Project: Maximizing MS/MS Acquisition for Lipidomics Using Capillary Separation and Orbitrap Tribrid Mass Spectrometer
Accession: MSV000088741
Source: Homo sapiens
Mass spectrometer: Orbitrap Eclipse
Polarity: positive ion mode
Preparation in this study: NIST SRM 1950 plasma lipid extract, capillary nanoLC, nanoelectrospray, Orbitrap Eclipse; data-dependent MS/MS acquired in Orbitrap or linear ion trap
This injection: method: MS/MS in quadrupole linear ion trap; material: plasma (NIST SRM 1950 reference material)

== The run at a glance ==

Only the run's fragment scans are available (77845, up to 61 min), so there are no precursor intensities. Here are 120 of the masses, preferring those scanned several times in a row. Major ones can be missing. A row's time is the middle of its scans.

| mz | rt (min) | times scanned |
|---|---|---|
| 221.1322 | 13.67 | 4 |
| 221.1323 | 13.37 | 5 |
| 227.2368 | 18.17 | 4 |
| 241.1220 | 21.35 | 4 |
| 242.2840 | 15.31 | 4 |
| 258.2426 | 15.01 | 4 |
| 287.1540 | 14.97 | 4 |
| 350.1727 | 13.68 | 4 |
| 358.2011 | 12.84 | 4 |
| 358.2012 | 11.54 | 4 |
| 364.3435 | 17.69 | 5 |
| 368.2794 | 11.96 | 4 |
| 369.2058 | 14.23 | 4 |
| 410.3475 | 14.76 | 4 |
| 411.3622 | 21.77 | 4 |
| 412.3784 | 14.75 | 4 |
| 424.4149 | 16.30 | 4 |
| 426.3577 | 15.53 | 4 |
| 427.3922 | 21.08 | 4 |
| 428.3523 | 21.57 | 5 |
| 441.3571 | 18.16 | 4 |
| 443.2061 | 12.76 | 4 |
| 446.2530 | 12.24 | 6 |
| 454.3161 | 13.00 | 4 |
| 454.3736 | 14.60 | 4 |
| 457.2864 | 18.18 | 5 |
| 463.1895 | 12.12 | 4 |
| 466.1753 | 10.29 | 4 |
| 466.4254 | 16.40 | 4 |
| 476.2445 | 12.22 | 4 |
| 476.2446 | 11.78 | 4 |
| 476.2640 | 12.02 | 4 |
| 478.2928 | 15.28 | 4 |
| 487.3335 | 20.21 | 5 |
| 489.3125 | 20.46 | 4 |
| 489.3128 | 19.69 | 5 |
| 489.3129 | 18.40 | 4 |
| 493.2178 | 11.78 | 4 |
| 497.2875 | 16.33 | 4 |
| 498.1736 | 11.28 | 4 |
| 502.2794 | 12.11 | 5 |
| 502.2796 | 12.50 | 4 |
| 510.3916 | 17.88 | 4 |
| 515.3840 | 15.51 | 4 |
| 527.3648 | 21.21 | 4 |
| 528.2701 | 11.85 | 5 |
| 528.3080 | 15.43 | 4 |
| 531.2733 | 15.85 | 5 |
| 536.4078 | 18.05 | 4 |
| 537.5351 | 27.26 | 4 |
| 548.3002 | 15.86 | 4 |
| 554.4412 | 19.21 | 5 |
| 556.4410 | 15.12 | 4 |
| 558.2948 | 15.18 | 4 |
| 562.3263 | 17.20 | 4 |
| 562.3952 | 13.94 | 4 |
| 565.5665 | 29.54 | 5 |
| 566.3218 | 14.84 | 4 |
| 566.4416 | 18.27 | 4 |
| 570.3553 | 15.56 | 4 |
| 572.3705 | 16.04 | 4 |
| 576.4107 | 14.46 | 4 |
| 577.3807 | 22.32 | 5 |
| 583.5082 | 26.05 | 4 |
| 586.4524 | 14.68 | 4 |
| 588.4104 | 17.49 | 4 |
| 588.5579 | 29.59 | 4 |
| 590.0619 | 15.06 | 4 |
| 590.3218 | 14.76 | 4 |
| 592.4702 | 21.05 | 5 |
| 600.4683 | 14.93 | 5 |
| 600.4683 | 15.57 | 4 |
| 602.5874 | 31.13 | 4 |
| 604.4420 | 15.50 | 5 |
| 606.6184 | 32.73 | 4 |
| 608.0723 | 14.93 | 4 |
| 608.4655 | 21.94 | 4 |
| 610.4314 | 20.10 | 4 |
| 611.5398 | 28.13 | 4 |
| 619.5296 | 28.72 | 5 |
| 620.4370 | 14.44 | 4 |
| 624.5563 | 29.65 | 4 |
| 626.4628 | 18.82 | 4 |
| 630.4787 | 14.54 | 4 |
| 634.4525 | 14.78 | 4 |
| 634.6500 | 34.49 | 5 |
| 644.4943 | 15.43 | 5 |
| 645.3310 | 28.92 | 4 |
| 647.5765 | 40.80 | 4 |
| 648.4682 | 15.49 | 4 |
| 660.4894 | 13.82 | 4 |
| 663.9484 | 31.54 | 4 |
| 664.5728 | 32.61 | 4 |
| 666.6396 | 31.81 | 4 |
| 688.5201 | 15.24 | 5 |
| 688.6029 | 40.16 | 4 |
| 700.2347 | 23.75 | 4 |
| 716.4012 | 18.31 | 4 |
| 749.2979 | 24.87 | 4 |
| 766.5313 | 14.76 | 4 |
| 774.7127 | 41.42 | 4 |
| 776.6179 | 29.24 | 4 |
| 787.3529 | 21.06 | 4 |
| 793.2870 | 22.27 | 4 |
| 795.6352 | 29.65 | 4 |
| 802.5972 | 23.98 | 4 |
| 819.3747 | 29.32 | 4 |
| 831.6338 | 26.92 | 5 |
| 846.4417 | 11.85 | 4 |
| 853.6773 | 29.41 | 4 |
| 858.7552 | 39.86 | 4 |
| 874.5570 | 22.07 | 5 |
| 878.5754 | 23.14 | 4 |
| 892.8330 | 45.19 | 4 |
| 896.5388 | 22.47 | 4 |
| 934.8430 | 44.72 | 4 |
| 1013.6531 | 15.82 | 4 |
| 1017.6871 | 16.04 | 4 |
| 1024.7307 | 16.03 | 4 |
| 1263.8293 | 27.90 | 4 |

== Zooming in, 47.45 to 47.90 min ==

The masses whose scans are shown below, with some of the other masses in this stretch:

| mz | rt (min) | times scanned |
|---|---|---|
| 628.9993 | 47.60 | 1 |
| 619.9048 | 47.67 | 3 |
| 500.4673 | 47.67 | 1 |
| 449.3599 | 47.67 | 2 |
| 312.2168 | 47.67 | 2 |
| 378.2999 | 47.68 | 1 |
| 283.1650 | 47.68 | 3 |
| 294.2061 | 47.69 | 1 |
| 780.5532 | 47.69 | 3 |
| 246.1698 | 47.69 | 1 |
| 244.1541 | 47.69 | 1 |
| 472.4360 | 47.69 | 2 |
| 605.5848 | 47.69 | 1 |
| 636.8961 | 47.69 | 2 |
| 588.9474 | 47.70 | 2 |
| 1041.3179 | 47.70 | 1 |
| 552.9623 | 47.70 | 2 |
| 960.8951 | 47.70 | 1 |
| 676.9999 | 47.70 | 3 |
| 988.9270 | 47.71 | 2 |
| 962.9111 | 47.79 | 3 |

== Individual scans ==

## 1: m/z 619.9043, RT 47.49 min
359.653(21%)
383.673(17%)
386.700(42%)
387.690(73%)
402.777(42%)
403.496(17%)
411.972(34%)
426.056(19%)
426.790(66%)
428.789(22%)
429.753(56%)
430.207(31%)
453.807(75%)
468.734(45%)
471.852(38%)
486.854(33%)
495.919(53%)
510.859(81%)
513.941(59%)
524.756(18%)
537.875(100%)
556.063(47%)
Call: Reads as inorganic or metal-containing ion. (p = 0.65)

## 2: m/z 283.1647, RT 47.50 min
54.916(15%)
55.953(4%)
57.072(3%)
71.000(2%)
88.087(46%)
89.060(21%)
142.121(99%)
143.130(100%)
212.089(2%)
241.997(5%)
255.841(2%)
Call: Ion formula probably C14H23N2O4+. A better scan would help confirm this.

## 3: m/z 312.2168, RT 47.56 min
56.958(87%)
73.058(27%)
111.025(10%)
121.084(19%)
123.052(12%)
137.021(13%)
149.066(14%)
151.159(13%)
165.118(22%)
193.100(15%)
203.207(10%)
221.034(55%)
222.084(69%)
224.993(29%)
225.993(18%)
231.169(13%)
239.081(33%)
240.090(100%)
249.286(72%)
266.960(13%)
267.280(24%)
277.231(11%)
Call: Ion formula probably C17H30NO4+. Much of the strong signal is not assigned to this ion.

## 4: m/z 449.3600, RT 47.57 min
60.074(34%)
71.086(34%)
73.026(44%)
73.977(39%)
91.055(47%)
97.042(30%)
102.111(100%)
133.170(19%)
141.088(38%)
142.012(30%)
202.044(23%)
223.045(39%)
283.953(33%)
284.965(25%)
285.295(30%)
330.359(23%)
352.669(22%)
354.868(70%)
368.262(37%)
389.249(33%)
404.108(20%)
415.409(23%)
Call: The ion is C26H50NaO4+. Another ion of the same compound would help confirm this. Much of the strong signal is not assigned to this ion.

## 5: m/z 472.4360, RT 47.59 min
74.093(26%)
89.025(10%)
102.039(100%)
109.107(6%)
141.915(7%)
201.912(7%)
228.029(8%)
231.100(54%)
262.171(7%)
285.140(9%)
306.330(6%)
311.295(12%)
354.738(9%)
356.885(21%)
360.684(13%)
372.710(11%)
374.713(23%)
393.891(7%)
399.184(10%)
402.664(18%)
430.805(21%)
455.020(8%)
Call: Ion formula probably C28H58NO4+. Much of the strong signal is not assigned to this ion.

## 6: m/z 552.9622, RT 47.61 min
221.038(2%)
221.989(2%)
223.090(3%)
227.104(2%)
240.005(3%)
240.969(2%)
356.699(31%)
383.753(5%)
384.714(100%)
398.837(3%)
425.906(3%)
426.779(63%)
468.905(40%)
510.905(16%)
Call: Reads as inorganic or metal-containing ion. (p = 0.65)

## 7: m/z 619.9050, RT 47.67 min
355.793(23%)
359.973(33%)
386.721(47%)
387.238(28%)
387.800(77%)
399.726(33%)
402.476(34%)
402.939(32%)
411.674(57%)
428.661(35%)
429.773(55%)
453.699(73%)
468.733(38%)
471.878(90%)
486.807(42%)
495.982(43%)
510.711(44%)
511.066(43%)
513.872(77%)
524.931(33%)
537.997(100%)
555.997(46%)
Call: Reads as inorganic or metal-containing ion. (p = 0.65)

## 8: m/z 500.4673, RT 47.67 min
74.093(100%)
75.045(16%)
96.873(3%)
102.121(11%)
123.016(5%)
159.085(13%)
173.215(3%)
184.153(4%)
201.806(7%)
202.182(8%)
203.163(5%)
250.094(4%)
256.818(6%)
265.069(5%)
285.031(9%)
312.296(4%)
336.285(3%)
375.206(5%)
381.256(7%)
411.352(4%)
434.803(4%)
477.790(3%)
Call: Ion formula probably C30H62NO4+. Much of the strong signal is not assigned to this ion.

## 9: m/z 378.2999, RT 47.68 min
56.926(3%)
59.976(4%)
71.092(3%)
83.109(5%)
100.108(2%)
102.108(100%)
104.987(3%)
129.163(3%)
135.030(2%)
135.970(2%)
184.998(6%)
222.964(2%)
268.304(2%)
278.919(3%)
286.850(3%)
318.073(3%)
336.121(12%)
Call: Ion formula probably C23H40NO3+. Much of the strong signal is not assigned to this ion.

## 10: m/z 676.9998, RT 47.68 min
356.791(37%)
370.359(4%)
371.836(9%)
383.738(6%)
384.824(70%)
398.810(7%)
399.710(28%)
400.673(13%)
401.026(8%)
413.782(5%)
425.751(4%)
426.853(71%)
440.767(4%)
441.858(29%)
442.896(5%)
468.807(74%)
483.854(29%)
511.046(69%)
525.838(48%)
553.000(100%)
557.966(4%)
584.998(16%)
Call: Reads as inorganic or metal-containing ion. (p = 0.65)

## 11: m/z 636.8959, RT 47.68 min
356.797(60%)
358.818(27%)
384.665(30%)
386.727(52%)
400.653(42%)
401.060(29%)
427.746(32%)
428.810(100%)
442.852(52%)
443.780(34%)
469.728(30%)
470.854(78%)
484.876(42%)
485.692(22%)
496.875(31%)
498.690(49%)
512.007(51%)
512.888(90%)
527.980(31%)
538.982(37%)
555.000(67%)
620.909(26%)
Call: Reads as inorganic or metal-containing ion. (p = 0.65)

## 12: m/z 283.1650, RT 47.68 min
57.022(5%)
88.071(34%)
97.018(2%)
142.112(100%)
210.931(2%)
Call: Ion formula probably C14H23N2O4+. A better scan would help confirm this. Much of the strong signal is not assigned to this ion.

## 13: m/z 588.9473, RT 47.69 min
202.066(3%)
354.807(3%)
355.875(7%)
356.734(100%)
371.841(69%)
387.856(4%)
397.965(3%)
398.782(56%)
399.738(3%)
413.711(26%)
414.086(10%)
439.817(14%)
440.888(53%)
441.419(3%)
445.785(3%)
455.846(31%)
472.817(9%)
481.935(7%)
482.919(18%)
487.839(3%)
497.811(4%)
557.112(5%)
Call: Reads as inorganic or metal-containing ion. (p = 0.65)

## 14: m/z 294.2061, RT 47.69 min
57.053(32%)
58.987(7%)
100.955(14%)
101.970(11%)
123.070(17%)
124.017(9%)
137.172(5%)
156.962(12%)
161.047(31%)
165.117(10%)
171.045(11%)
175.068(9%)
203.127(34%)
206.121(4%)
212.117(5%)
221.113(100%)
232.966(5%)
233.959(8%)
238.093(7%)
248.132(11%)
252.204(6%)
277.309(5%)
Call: Ion formula probably C17H28NO3+. Much of the strong signal is not assigned to this ion.

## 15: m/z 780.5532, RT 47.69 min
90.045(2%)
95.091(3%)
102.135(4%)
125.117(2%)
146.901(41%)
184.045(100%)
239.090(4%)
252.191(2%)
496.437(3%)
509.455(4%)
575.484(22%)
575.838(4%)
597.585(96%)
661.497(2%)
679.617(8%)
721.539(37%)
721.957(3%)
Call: Ion formula probably C42H80NNaO8P+. Another ion of the same compound would help confirm this.

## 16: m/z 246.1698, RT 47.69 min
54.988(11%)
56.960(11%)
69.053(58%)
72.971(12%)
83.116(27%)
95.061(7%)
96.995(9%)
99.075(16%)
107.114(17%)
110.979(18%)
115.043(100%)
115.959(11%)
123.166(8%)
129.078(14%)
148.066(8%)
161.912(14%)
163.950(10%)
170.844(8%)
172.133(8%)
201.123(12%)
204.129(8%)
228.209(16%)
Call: Ion formula probably C12H24NO4+. Much of the strong signal is not assigned to this ion.

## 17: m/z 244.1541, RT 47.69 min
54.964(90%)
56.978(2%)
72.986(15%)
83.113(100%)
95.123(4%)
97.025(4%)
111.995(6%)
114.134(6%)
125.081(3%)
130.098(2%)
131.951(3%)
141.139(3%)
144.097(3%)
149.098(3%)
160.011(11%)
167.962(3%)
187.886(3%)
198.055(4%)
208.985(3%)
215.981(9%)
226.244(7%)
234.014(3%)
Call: The ion is C12H22NO4+. A better scan would help confirm this. Much of the strong signal is not assigned to this ion.

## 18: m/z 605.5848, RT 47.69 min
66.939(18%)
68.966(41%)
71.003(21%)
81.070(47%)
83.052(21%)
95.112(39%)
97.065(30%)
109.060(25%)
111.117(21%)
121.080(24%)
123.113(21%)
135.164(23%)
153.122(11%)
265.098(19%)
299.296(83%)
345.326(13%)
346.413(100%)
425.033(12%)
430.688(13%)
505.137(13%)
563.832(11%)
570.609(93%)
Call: No annotation.

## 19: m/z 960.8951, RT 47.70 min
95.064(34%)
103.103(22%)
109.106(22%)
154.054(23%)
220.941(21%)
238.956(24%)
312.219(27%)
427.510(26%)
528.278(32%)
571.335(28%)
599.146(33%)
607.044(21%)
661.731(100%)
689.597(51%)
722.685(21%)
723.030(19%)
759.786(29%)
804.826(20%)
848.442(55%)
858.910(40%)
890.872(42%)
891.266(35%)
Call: Ion formula probably C61H118NO6+. Much of the strong signal is not assigned to this ion.

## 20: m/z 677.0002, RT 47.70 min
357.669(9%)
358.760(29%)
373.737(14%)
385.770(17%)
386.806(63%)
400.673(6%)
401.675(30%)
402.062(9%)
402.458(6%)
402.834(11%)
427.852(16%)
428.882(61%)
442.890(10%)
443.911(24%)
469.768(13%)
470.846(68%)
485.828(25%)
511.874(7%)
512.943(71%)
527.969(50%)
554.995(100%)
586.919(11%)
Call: Reads as inorganic or metal-containing ion. (p = 0.65)

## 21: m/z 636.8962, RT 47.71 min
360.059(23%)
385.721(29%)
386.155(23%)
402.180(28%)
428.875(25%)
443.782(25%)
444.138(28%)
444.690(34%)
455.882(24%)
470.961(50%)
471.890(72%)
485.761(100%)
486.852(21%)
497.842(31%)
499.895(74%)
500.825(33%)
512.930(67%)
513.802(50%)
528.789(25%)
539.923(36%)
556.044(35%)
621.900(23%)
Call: Reads as inorganic or metal-containing ion. (p = 0.65)

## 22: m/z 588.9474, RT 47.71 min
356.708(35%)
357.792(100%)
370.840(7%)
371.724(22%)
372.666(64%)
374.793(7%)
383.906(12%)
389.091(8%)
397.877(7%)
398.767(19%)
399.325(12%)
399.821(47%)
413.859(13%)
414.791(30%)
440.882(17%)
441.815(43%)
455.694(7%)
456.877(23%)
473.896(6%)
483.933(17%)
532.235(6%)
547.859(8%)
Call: Reads as inorganic or metal-containing ion. (p = 0.65)

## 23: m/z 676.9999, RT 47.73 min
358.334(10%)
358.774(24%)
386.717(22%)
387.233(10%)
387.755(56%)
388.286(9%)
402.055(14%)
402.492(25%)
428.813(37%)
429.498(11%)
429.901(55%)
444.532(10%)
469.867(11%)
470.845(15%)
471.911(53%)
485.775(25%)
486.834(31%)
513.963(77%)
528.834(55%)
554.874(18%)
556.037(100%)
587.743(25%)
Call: Reads as inorganic or metal-containing ion. (p = 0.65)

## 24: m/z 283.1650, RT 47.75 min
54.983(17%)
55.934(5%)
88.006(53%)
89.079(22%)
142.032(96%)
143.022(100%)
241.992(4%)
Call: Ion formula probably C14H23N2O4+. A better scan would help confirm this.

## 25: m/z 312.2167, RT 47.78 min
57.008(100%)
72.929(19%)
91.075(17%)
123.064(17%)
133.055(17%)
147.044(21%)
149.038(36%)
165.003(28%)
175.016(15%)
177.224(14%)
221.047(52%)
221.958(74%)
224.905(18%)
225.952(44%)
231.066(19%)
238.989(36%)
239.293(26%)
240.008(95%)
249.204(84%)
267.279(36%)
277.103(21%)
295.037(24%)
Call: Ion formula probably C17H30NO4+. Much of the strong signal is not assigned to this ion.

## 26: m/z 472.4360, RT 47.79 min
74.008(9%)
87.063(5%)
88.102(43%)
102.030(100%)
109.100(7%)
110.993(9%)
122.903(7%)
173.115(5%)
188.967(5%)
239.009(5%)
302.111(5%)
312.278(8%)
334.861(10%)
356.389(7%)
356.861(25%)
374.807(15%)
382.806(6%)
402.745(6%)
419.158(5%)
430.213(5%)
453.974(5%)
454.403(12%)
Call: Ion formula probably C28H58NO4+. (p = 0.78).
Annotated peaks:
  109.100 = C8H13+

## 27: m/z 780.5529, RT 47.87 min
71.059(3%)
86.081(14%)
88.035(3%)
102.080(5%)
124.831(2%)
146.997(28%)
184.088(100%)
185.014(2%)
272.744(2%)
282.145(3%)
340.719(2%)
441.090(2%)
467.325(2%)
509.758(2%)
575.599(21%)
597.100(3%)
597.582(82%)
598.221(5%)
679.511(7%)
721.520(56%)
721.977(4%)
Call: Tentatively the lipid PC 36:5 (C44H79NO8P, [M]+). (p = 0.52)

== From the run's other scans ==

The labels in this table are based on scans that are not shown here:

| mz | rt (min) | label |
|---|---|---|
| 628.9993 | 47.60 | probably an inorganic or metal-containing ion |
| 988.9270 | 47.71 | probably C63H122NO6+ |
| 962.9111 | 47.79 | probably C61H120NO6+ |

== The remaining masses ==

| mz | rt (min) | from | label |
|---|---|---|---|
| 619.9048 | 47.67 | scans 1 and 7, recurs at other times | probably an inorganic or metal-containing ion (perhaps background, or a peak's tail) |
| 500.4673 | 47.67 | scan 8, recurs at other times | tentatively C30H62NO4+ (the spectrum may be mixed) (perhaps background, or a peak's tail) |
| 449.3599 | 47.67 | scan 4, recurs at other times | probably C26H50NaO4+ (the spectrum may be mixed) (perhaps background, or a peak's tail) |
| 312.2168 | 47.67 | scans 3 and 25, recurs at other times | tentatively C17H30NO4+ (the spectrum may be mixed) (perhaps background, or a peak's tail) |
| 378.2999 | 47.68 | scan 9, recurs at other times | tentatively C23H40NO3+ (the spectrum may be mixed) (perhaps background, or a peak's tail) |
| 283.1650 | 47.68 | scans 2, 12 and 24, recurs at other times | tentatively C14H23N2O4+ (perhaps background, or a peak's tail) |
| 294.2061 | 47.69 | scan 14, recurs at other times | tentatively C17H28NO3+ (the spectrum may be mixed) (perhaps background, or a peak's tail) |
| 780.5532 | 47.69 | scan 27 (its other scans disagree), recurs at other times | tentatively PC 36:5, C44H79NO8P [M]+ (perhaps background, or a peak's tail) |
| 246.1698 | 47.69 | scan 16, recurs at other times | tentatively C12H24NO4+ (the spectrum may be mixed) (perhaps background, or a peak's tail) |
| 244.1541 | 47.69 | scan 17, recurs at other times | probably C12H22NO4+ (the spectrum may be mixed) (perhaps background, or a peak's tail) |
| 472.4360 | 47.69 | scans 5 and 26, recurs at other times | tentatively C28H58NO4+ (the spectrum may be mixed) (perhaps background, or a peak's tail) |
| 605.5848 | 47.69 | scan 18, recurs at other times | unknown (perhaps background, or a peak's tail) |
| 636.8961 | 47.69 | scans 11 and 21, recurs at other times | probably an inorganic or metal-containing ion (perhaps background, or a peak's tail) |
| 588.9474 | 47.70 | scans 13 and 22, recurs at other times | probably an inorganic or metal-containing ion (perhaps background, or a peak's tail) |
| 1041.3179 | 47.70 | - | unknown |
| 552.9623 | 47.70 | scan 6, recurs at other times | probably an inorganic or metal-containing ion (perhaps background, or a peak's tail) |
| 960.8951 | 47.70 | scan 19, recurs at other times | tentatively C61H118NO6+ (the spectrum may be mixed) (perhaps background, or a peak's tail) |
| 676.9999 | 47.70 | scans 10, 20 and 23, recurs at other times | probably an inorganic or metal-containing ion (perhaps background, or a peak's tail) |